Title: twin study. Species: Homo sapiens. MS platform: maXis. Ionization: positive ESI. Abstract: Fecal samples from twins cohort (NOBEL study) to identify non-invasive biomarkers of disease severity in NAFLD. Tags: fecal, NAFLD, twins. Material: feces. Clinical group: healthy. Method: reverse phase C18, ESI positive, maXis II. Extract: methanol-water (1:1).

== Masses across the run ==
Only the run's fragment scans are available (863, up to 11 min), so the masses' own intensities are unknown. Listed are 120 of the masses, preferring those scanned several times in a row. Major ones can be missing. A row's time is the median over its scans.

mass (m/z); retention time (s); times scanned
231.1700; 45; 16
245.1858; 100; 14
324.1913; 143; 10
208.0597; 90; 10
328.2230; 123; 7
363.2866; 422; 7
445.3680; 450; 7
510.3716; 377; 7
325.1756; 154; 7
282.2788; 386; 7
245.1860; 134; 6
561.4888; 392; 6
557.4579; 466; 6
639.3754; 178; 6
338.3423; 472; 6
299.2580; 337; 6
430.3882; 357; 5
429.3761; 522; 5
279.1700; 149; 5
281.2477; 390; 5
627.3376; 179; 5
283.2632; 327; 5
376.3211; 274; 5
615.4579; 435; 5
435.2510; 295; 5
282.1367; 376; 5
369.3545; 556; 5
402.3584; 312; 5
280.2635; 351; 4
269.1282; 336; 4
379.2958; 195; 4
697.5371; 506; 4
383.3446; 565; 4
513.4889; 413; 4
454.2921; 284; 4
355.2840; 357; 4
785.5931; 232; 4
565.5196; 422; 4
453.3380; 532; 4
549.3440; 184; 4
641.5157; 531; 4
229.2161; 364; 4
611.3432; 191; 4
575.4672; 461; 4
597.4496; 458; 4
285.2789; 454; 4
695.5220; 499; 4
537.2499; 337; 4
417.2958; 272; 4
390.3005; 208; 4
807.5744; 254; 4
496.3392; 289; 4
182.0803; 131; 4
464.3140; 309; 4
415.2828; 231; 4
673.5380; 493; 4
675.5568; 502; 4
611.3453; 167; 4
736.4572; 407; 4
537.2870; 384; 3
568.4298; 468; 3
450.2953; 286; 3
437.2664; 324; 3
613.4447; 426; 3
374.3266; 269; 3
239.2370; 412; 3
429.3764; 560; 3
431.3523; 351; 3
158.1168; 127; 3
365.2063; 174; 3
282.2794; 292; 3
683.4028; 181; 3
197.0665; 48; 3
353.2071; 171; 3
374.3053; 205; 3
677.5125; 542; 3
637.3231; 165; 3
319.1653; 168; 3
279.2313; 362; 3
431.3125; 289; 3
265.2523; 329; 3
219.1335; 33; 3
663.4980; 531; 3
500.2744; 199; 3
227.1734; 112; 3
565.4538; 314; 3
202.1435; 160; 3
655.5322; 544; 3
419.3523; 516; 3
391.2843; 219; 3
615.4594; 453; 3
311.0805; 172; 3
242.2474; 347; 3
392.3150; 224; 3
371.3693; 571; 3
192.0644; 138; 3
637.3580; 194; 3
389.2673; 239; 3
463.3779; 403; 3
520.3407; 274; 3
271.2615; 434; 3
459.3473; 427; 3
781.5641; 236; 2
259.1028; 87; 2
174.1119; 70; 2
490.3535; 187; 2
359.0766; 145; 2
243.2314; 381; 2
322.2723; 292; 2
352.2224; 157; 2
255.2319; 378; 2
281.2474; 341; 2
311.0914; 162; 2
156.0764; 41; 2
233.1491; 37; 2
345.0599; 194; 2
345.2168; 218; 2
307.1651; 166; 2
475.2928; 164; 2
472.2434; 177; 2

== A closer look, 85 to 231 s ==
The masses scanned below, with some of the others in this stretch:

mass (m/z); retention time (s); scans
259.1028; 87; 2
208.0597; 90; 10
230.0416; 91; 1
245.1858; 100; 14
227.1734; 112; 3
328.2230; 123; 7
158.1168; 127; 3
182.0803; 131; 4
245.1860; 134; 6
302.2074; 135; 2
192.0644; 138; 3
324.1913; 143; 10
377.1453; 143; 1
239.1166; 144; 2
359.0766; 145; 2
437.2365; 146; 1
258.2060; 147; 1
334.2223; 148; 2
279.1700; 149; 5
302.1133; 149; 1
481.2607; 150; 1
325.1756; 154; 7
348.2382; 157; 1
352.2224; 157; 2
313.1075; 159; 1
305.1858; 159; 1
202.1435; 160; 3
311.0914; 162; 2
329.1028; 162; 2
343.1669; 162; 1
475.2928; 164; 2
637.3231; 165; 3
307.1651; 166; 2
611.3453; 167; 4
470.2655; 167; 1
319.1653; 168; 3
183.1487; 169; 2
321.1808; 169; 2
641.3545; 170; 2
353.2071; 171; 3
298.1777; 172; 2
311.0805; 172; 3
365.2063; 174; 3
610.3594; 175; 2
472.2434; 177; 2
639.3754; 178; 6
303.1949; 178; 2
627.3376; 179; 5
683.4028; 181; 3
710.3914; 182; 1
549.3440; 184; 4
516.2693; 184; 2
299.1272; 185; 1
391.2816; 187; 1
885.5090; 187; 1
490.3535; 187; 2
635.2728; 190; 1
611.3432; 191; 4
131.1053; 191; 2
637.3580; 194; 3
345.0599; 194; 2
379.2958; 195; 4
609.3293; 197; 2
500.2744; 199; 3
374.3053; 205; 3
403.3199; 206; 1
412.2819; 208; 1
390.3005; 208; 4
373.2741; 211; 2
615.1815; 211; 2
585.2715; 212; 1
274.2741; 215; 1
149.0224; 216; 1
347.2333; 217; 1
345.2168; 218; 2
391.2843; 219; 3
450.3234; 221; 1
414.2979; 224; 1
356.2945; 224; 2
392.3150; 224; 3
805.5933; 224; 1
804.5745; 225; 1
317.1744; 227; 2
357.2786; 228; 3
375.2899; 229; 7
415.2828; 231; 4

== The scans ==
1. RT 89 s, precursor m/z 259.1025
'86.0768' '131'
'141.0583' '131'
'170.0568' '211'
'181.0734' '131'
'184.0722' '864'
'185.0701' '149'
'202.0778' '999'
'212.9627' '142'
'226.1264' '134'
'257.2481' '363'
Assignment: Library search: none. No confident formula.

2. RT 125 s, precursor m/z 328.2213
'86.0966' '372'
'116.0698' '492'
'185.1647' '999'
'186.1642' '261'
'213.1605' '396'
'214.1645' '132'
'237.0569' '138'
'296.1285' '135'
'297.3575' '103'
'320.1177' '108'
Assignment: Ion C16H30N3O4+, likely [M+H]+ of C16H29N3O4; structure open. This scan alone may not settle the call. (p = 0.73).
Possible structures for C16H29N3O4 [M+H]+ (probability):
  0.13 Ile-Val-Pro, CCC(C)C(N)C(=O)NC(C(=O)N1CCCC1C(=O)O)C(C)C
  0.12 Leu-Val-Pro, CC(C)CC(N)C(=O)NC(C(=O)N1CCCC1C(=O)O)C(C)C
  0.11 Val-Leu-Pro, CC(C)CC(NC(=O)C(N)C(C)C)C(=O)N1CCCC1C(=O)O
  0.08 Val-Ile-Pro, CCC(C)C(NC(=O)C(N)C(C)C)C(=O)N1CCCC1C(=O)O
  0.56 other
Peaks:
  86.0966 C5H12N+
  116.0698 C5H10NO2+
  185.1647 C10H21N2O+ loss of C6H9NO3

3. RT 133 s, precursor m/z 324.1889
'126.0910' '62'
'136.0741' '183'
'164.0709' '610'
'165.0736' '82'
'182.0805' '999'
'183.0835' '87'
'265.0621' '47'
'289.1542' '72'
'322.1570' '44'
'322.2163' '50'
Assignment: Tentative composition C16H26N3O4+. (p = 0.76).
Peaks:
  126.0910 C7H12NO+ loss of C9H14N2O3
  164.0709 C9H10NO2+ loss of C7H16N2O2
  182.0805 C9H12NO3+ loss of C7H14N2O
  289.1542 C16H21N2O3+ loss of H2O + NH3

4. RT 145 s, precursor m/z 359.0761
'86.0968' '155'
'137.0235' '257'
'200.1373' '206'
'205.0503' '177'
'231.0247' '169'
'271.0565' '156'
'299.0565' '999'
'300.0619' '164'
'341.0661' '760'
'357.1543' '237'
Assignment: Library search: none. No confident formula. Precursor loses H2O to 341.0661. By mass alone: 86.0968 C5H12N+.

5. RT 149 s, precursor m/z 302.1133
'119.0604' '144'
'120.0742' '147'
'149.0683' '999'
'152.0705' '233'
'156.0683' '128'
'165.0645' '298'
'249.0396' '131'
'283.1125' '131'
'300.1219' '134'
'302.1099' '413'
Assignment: Ion C15H16N3O4+, likely [M+H]+ of C15H15N3O4; structure open. (p = 0.80).
Peaks:
  119.0604 C7H7N2+ loss of C8H9NO4
  152.0705 C8H10NO2+ loss of C7H6N2O2
  156.0683 C10H8N2+•
  165.0645 C8H9N2O2+ loss of C7H7NO2
  302.1099 C15H16N3O4+ precursor

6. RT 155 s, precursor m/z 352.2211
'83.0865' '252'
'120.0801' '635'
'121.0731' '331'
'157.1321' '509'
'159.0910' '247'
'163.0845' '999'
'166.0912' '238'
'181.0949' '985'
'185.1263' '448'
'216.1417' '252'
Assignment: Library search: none. No confident formula. By mass alone: 159.0910 C10H11N2+, 120.0801 C8H10N+.

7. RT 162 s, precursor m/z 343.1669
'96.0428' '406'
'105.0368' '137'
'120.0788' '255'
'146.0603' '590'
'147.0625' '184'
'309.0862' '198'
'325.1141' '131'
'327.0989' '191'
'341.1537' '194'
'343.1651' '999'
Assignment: Tentative composition C19H23N2O4+. This scan alone may not settle the call.

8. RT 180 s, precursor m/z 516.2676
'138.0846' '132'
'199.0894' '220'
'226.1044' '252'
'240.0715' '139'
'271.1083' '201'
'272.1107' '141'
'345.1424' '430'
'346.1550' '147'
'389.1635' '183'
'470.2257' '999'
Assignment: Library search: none. No confident formula. Precursor loses C2H6O to 470.2257.

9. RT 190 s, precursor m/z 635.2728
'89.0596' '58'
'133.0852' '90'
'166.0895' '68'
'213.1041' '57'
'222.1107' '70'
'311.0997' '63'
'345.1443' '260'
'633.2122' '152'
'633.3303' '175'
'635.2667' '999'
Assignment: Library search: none. No confident formula. By mass alone: 89.0596 C4H9O2+.

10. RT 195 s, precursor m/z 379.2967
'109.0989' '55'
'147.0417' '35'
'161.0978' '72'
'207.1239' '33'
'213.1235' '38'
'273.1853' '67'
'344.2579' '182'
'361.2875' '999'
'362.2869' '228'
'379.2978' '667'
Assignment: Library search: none. Ranked ion formulas (unconfirmed): C20H44O4P+ 0.15. Precursor loses H2O + NH3 to 344.2579.

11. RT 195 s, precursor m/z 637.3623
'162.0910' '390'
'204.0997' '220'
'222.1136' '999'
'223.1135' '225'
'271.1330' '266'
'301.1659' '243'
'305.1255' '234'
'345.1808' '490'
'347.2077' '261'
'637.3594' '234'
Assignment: Tentative composition C35H49N4O7+. This scan alone may not settle the call. (p = 0.79).
Peaks:
  162.0910 C10H12NO+
  222.1136 C15H14N2+•
  271.1330 C17H19O3+
  301.1659 C16H21N4O2+
  345.1808 C19H25N2O4+
  347.2077 C18H27N4O3+
  637.3594 C35H49N4O7+ precursor

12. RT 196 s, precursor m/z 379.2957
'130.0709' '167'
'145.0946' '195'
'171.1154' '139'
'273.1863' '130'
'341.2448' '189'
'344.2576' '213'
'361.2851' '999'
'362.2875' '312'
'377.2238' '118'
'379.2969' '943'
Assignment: Tentative composition C22H39N2O3+. (p = 0.57).
Peaks:
  171.1154 C13H15+
  344.2576 C22H34NO2+ loss of H2O + NH3
  361.2851 C22H37N2O2+ loss of H2O
  379.2969 C22H39N2O3+ precursor

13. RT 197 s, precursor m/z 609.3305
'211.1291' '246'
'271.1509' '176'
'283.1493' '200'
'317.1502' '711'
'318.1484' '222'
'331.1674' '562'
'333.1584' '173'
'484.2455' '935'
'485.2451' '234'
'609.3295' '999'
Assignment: Ion C33H45N4O7+, likely [M+H]+ of C33H44N4O7; structure open. This scan alone may not settle the call. (p = 0.82).
Peaks:
  211.1291 C7H19N2O5+
  271.1509 C12H21N3O4+•
  283.1493 C10H23N2O7+
  317.1502 C17H21N2O4+
  318.1484 C21H20NO2+
  331.1674 C23H23O2+
  333.1584 C21H21N2O2+
  609.3295 C33H45N4O7+ precursor

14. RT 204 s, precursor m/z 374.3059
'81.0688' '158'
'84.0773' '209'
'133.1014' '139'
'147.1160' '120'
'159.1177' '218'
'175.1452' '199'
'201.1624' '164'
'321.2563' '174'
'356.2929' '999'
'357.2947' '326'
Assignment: Tentative composition C24H40NO2+. (p = 0.79).
Possible structures for C24H39NO2 [M+H]+ (probability):
  0.39 CC(CCC(N)=O)C1CCC2C3CC=C4CC(O)CCC4(C)C3CCC12C
  0.17 CC(CCC(N)=O)C1CCC2C3=CCC4CC(O)CCC4(C)C3CCC21C
  0.44 other
Peaks:
  81.0688 C6H9+
  133.1014 C10H13+
  147.1160 C11H15+
  201.1624 C15H21+ loss of C9H19NO2
  321.2563 C24H33+ loss of 2 H2O + NH3
  356.2929 C24H38NO+ loss of H2O

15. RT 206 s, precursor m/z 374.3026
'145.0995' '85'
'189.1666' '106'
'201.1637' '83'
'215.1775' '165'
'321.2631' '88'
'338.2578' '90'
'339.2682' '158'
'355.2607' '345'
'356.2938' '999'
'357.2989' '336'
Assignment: Ion C24H40NO2+, likely [M+H]+ of C24H39NO2; structure open. This scan alone may not settle the call. (p = 0.74).
Possible structures (probability):
  0.30 CC(CCC(N)=O)C1CCC2C3CC=C4CC(O)CCC4(C)C3CCC12C as [M+H]+
  0.06 CC(CCC(N)=O)C1CCC2C3CCC4CC(O)CCC4(C)C3CC(O)C12C as [M+H-H2O]+
  0.05 CC(CCC(N)=O)C1CCC2C3=CCC4CC(O)CCC4(C)C3CCC21C as [M+H]+
  0.59 other
Peaks:
  201.1637 C15H21+ loss of C9H19NO2
  215.1775 C16H23+ loss of C8H17NO2
  339.2682 C24H35O+ loss of H2O + NH3
  356.2938 C24H38NO+ loss of H2O

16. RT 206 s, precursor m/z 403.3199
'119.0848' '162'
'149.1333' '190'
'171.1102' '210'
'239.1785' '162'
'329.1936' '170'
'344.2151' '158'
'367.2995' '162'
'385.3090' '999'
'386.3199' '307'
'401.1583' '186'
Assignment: Ion formula C26H43O3+; adduct and structure open.

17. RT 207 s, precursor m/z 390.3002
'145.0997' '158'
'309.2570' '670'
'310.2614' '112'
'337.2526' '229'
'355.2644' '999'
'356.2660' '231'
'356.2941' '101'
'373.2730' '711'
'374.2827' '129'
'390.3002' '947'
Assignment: Ion formula C24H40NO3+; adduct and structure open. This scan alone may not settle the call. (p = 0.95).
Peaks:
  145.0997 C11H13+
  309.2570 C23H33+
  337.2526 C24H33O+ loss of 2 H2O + NH3
  373.2730 C24H37O3+ loss of NH3
  390.3002 C24H40NO3+ precursor

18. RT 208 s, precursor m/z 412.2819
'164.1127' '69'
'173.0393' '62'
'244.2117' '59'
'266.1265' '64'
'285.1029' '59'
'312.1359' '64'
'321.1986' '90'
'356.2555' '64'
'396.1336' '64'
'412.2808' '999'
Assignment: Ion formula C24H39NNaO3+; adduct and structure open. Another ion of the same compound would help confirm this.

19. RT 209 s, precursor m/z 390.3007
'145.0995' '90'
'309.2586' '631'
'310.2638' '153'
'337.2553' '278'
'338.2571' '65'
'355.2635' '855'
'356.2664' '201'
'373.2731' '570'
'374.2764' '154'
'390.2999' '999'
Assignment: Tentative composition C24H40NO3+. This scan alone may not settle the call.

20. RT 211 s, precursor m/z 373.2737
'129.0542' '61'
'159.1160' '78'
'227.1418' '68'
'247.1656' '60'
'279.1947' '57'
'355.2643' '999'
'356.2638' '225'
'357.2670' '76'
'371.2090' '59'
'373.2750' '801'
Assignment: Ion formula C24H37O3+; adduct and structure open. This scan alone may not settle the call.

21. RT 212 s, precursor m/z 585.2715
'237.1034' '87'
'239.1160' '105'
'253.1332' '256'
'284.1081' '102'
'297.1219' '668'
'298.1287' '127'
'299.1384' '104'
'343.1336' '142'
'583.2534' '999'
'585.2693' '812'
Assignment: Tentative composition C33H37N4O6+. (p = 0.84).
Peaks:
  239.1160 C15H15N2O+
  253.1332 C16H17N2O+
  297.1219 C17H17N2O3+
  298.1287 C14H20NO6+
  299.1384 C17H19N2O3+
  585.2693 C33H37N4O6+ precursor

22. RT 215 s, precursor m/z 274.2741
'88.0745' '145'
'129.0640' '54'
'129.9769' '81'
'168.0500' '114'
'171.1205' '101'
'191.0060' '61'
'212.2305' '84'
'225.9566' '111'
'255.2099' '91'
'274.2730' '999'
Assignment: Ion formula C16H36NO2+; adduct and structure open.

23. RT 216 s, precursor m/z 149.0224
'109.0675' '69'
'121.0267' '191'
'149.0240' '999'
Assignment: Ion formula C8H5O3+; adduct and structure open. This scan alone may not settle the call.

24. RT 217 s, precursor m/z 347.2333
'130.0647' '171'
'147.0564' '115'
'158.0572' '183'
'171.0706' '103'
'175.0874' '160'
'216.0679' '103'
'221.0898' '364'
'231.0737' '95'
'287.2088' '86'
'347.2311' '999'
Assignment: Tentative composition C20H31N2O3+.

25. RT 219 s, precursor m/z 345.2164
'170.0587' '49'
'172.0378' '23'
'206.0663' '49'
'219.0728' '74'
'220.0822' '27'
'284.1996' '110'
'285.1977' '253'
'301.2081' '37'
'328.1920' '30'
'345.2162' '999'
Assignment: Tentative composition C20H29N2O3+. This scan alone may not settle the call.

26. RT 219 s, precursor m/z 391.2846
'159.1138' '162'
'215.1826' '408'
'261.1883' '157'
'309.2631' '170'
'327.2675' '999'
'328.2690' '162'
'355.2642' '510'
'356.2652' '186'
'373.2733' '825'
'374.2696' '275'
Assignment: Ion formula C24H39O4+; adduct and structure open. This scan alone may not settle the call. (p = 0.94).
Possible structures for C24H38O4 [M+H]+ (probability):
  0.07 12-Ketolithocholic acid, CC(CCC(=O)O)C1CCC2C3CCC4CC(O)CCC4(C)C3CC(=O)C12C
  0.05 3beta-Hydroxy-11-oxo-5beta-cholan-24-oic Acid, CC(CCC(=O)O)C1CCC2C3CCC4CC(O)CCC4(C)C3C(=O)CC12C
  0.88 other
Peaks:
  327.2675 C23H35O+ loss of CH2O2 + H2O
  355.2642 C24H35O2+ loss of 2 H2O
  373.2733 C24H37O3+ loss of H2O

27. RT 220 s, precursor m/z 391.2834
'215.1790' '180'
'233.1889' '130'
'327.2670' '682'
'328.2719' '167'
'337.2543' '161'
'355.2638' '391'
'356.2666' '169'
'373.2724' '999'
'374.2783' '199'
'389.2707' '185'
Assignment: [M+H]+ of C24H38O4; a weak lead is 12-Ketolithocholic acid, CC(CCC(=O)O)C1CCC2C3CCC4CC(O)CCC4(C)C3CC(=O)C12C or something close to it. (p = 0.52).
Possible structures for C24H38O4 [M+H]+ (probability):
  0.16 12-Ketolithocholic acid, CC(CCC(=O)O)C1CCC2C3CCC4CC(O)CCC4(C)C3CC(=O)C12C
  0.05 3beta-Hydroxy-11-oxo-5beta-cholan-24-oic Acid, CC(CCC(=O)O)C1CCC2C3CCC4CC(O)CCC4(C)C3C(=O)CC12C
  0.04 3a,7k-chenodeoxy-cholic-acid, CC(CCC(=O)O)C1CCC2C3C(=O)CC4CC(O)CCC4(C)C3CCC12C
  0.75 other
Peaks:
  215.1790 C16H23+ loss of C8H16O4
  233.1889 C16H25O+ loss of C8H14O3
  327.2670 C23H35O+ loss of CH2O2 + H2O
  355.2638 C24H35O2+ loss of 2 H2O
  373.2724 C24H37O3+ loss of H2O

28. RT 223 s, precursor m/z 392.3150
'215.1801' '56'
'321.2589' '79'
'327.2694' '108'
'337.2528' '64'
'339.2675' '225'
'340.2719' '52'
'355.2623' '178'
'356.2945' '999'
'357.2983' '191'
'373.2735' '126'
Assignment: [M+H]+ of C24H41NO3; a weak lead is CC(CCC(N)=O)C1CCC2C3CCC4CC(O)CCC4(C)C3CC(O)C12C or something close to it. (p = 0.51).
Possible structures for C24H41NO3 [M+H]+ (probability):
  0.23 CC(CCC(N)=O)C1CCC2C3CCC4CC(O)CCC4(C)C3CC(O)C12C
  0.08 CC(CCC(N)=O)C1CCC2C3C(O)CC4CC(O)CCC4(C)C3CCC12C
  0.69 other
Peaks:
  339.2675 C24H35O+ loss of 2 H2O + NH3
  356.2945 C24H38NO+ loss of 2 H2O

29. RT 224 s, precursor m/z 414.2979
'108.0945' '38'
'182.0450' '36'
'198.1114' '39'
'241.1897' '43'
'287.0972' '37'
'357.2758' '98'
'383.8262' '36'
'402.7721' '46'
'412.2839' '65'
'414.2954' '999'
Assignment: Appears at about the same time as scan 28, and the two masses fit one molecule, C24H41NO3, as [M+H]+ there and [M+Na]+ here. Going by this scan only: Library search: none. No confident formula.

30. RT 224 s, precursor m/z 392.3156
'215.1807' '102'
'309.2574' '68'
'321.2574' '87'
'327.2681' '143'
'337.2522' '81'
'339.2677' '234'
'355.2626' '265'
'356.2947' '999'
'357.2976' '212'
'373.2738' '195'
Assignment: [M+H]+ of C24H41NO3; a weak lead is CC(CCC(N)=O)C1CCC2C3CCC4CC(O)CCC4(C)C3CC(O)C12C or something close to it. (p = 0.51).
Possible structures for C24H41NO3 [M+H]+ (probability):
  0.23 CC(CCC(N)=O)C1CCC2C3CCC4CC(O)CCC4(C)C3CC(O)C12C
  0.08 CC(CCC(N)=O)C1CCC2C3C(O)CC4CC(O)CCC4(C)C3CCC12C
  0.69 other
Peaks:
  309.2574 C23H33+
  321.2574 C24H33+
  327.2681 C23H35O+
  339.2677 C24H35O+ loss of 2 H2O + NH3
  356.2947 C24H38NO+ loss of 2 H2O

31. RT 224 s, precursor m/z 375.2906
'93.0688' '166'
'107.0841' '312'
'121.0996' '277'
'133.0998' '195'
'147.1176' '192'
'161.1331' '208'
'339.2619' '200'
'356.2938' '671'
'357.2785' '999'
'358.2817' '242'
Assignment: Ion formula C24H39O3+; adduct and structure open.

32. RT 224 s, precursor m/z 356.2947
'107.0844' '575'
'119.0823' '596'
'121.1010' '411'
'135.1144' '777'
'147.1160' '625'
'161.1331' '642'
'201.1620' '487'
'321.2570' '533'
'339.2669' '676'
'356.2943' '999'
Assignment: Tentative composition C24H38NO+. This scan alone may not settle the call.

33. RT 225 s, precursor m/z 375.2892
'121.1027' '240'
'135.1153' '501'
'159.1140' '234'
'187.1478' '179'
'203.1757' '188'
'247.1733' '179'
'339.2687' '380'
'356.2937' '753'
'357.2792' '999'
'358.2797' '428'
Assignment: Ion formula C24H39O3+; adduct and structure open. Much of the strong signal is not assigned to this ion.

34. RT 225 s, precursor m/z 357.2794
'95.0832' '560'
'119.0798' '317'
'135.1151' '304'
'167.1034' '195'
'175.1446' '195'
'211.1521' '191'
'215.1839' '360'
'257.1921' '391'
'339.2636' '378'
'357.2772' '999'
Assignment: Tentative composition C24H37O2+. Much of the strong signal is not assigned to this ion.

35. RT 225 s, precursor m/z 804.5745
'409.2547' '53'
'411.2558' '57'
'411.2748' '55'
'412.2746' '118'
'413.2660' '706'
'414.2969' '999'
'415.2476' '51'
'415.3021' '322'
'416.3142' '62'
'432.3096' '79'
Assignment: Ion C48H79NNaO7+, likely [M+Na]+ of C48H79NO7; structure open. (p = 0.74). Class: Steroids and steroid derivatives. Another ion of the same compound would help confirm this.
Peaks:
  415.2476 C25H35O5+

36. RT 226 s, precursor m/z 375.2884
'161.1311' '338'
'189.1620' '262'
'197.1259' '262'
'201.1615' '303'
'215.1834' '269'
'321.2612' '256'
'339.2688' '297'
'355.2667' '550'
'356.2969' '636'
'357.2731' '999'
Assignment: Ion formula C24H39O3+; adduct and structure open.

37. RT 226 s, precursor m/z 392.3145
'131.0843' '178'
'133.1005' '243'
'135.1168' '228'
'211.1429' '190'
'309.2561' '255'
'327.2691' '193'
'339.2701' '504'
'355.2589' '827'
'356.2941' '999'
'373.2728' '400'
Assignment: Tentative composition C24H42NO3+.

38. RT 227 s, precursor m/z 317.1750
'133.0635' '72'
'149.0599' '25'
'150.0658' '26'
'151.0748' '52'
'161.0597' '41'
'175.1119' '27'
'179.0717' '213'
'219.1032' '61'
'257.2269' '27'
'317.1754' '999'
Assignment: Tentative composition C19H25O4+.

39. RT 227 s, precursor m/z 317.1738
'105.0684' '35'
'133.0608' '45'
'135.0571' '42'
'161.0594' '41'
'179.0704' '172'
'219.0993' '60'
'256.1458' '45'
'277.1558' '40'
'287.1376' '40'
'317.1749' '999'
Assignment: Ion C19H25O4+, likely [M+H]+ of C19H24O4; structure open.

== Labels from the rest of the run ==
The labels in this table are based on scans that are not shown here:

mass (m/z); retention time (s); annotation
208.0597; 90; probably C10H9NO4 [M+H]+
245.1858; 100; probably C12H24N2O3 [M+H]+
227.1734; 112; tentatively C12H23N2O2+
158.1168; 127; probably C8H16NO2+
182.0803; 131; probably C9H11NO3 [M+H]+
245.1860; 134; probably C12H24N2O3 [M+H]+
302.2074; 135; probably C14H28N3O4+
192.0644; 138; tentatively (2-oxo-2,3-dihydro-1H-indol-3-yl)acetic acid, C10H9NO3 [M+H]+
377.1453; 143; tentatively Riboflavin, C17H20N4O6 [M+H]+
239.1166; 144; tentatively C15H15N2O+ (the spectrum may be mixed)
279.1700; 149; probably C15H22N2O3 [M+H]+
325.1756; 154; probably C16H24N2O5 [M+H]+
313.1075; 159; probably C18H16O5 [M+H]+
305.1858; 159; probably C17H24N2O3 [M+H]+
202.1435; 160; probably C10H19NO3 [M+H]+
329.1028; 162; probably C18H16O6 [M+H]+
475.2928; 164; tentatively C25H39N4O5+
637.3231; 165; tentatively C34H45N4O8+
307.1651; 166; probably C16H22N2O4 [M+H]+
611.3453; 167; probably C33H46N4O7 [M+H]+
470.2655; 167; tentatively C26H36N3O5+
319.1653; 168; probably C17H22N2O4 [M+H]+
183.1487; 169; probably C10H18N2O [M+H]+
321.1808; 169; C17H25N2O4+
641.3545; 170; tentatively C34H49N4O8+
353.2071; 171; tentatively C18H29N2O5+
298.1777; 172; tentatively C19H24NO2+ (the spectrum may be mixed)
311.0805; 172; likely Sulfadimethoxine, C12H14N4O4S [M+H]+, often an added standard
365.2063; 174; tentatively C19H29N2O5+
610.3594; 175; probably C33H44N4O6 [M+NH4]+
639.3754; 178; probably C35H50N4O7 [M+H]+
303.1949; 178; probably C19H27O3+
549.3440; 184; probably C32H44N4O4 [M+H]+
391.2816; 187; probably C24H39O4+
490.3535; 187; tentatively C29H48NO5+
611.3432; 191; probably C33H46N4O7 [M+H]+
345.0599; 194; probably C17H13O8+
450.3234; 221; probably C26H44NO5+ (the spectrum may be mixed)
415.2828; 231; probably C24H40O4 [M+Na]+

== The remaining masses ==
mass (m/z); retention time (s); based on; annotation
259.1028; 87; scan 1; unknown
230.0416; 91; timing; probably [M+Na]+ of the molecule that gives 208.0597 (C10H9NO4)
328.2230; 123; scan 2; probably C16H29N3O4 [M+H]+
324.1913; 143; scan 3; tentatively C16H26N3O4+
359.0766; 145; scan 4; unknown
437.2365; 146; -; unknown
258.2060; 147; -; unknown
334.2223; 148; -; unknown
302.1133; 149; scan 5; probably C15H15N3O4 [M+H]+
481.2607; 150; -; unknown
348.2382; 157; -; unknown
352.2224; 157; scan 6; unknown
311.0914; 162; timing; probably [M+H-H2O]+ of the molecule that gives 329.1028 (C18H16O6)
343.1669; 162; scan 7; tentatively C19H23N2O4+
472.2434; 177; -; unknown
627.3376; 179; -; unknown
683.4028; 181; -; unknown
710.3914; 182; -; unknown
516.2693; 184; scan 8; unknown
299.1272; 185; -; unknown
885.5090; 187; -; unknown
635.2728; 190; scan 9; unknown
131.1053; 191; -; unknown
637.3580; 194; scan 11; tentatively C35H49N4O7+
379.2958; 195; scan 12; tentatively C22H39N2O3+
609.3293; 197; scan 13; probably C33H44N4O7 [M+H]+
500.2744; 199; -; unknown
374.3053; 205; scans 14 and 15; probably C24H39NO2 [M+H]+
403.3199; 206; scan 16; probably C26H43O3+
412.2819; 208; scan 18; probably C24H39NNaO3+
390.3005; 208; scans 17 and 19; probably C24H40NO3+
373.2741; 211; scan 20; probably C24H37O3+
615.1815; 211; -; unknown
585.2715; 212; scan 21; tentatively C33H37N4O6+
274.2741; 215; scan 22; probably C16H36NO2+
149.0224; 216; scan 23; probably C8H5O3+
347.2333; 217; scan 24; tentatively C20H31N2O3+
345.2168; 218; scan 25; tentatively C20H29N2O3+
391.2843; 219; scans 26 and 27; tentatively 12-Ketolithocholic acid or an isomer, C24H38O4 [M+H]+
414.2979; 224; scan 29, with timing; probably [M+Na]+ of the molecule that gives 392.3150 (C24H41NO3)
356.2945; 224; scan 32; tentatively C24H38NO+
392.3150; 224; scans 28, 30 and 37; tentatively CC(CCC(N)=O)C1CCC2C3CCC4CC(O)CCC4(C)C3CC(O)C12C or an isomer, C24H41NO3 [M+H]+
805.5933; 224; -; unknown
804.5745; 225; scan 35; probably C48H79NO7 [M+Na]+
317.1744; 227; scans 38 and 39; probably C19H24O4 [M+H]+
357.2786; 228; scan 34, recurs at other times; tentatively C24H37O2+ (the spectrum may be mixed) (perhaps background, or a peak's tail)
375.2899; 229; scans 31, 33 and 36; probably C24H39O3+

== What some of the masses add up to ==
- At 90 s, 2 masses probably come from one molecule, C10H9NO4: 208.0597 [M+H]+ and 230.0416 [M+Na]+.
- At 162 s, 2 masses probably come from one molecule, C18H16O6: 329.1028 [M+H]+ and 311.0914 [M+H-H2O]+.
- At 224 s, 2 masses probably come from one molecule, tentatively CC(CCC(N)=O)C1CCC2C3CCC4CC(O)CCC4(C)C3CC(O)C12C or an isomer (C24H41NO3): 392.3150 [M+H]+ and 414.2979 [M+Na]+.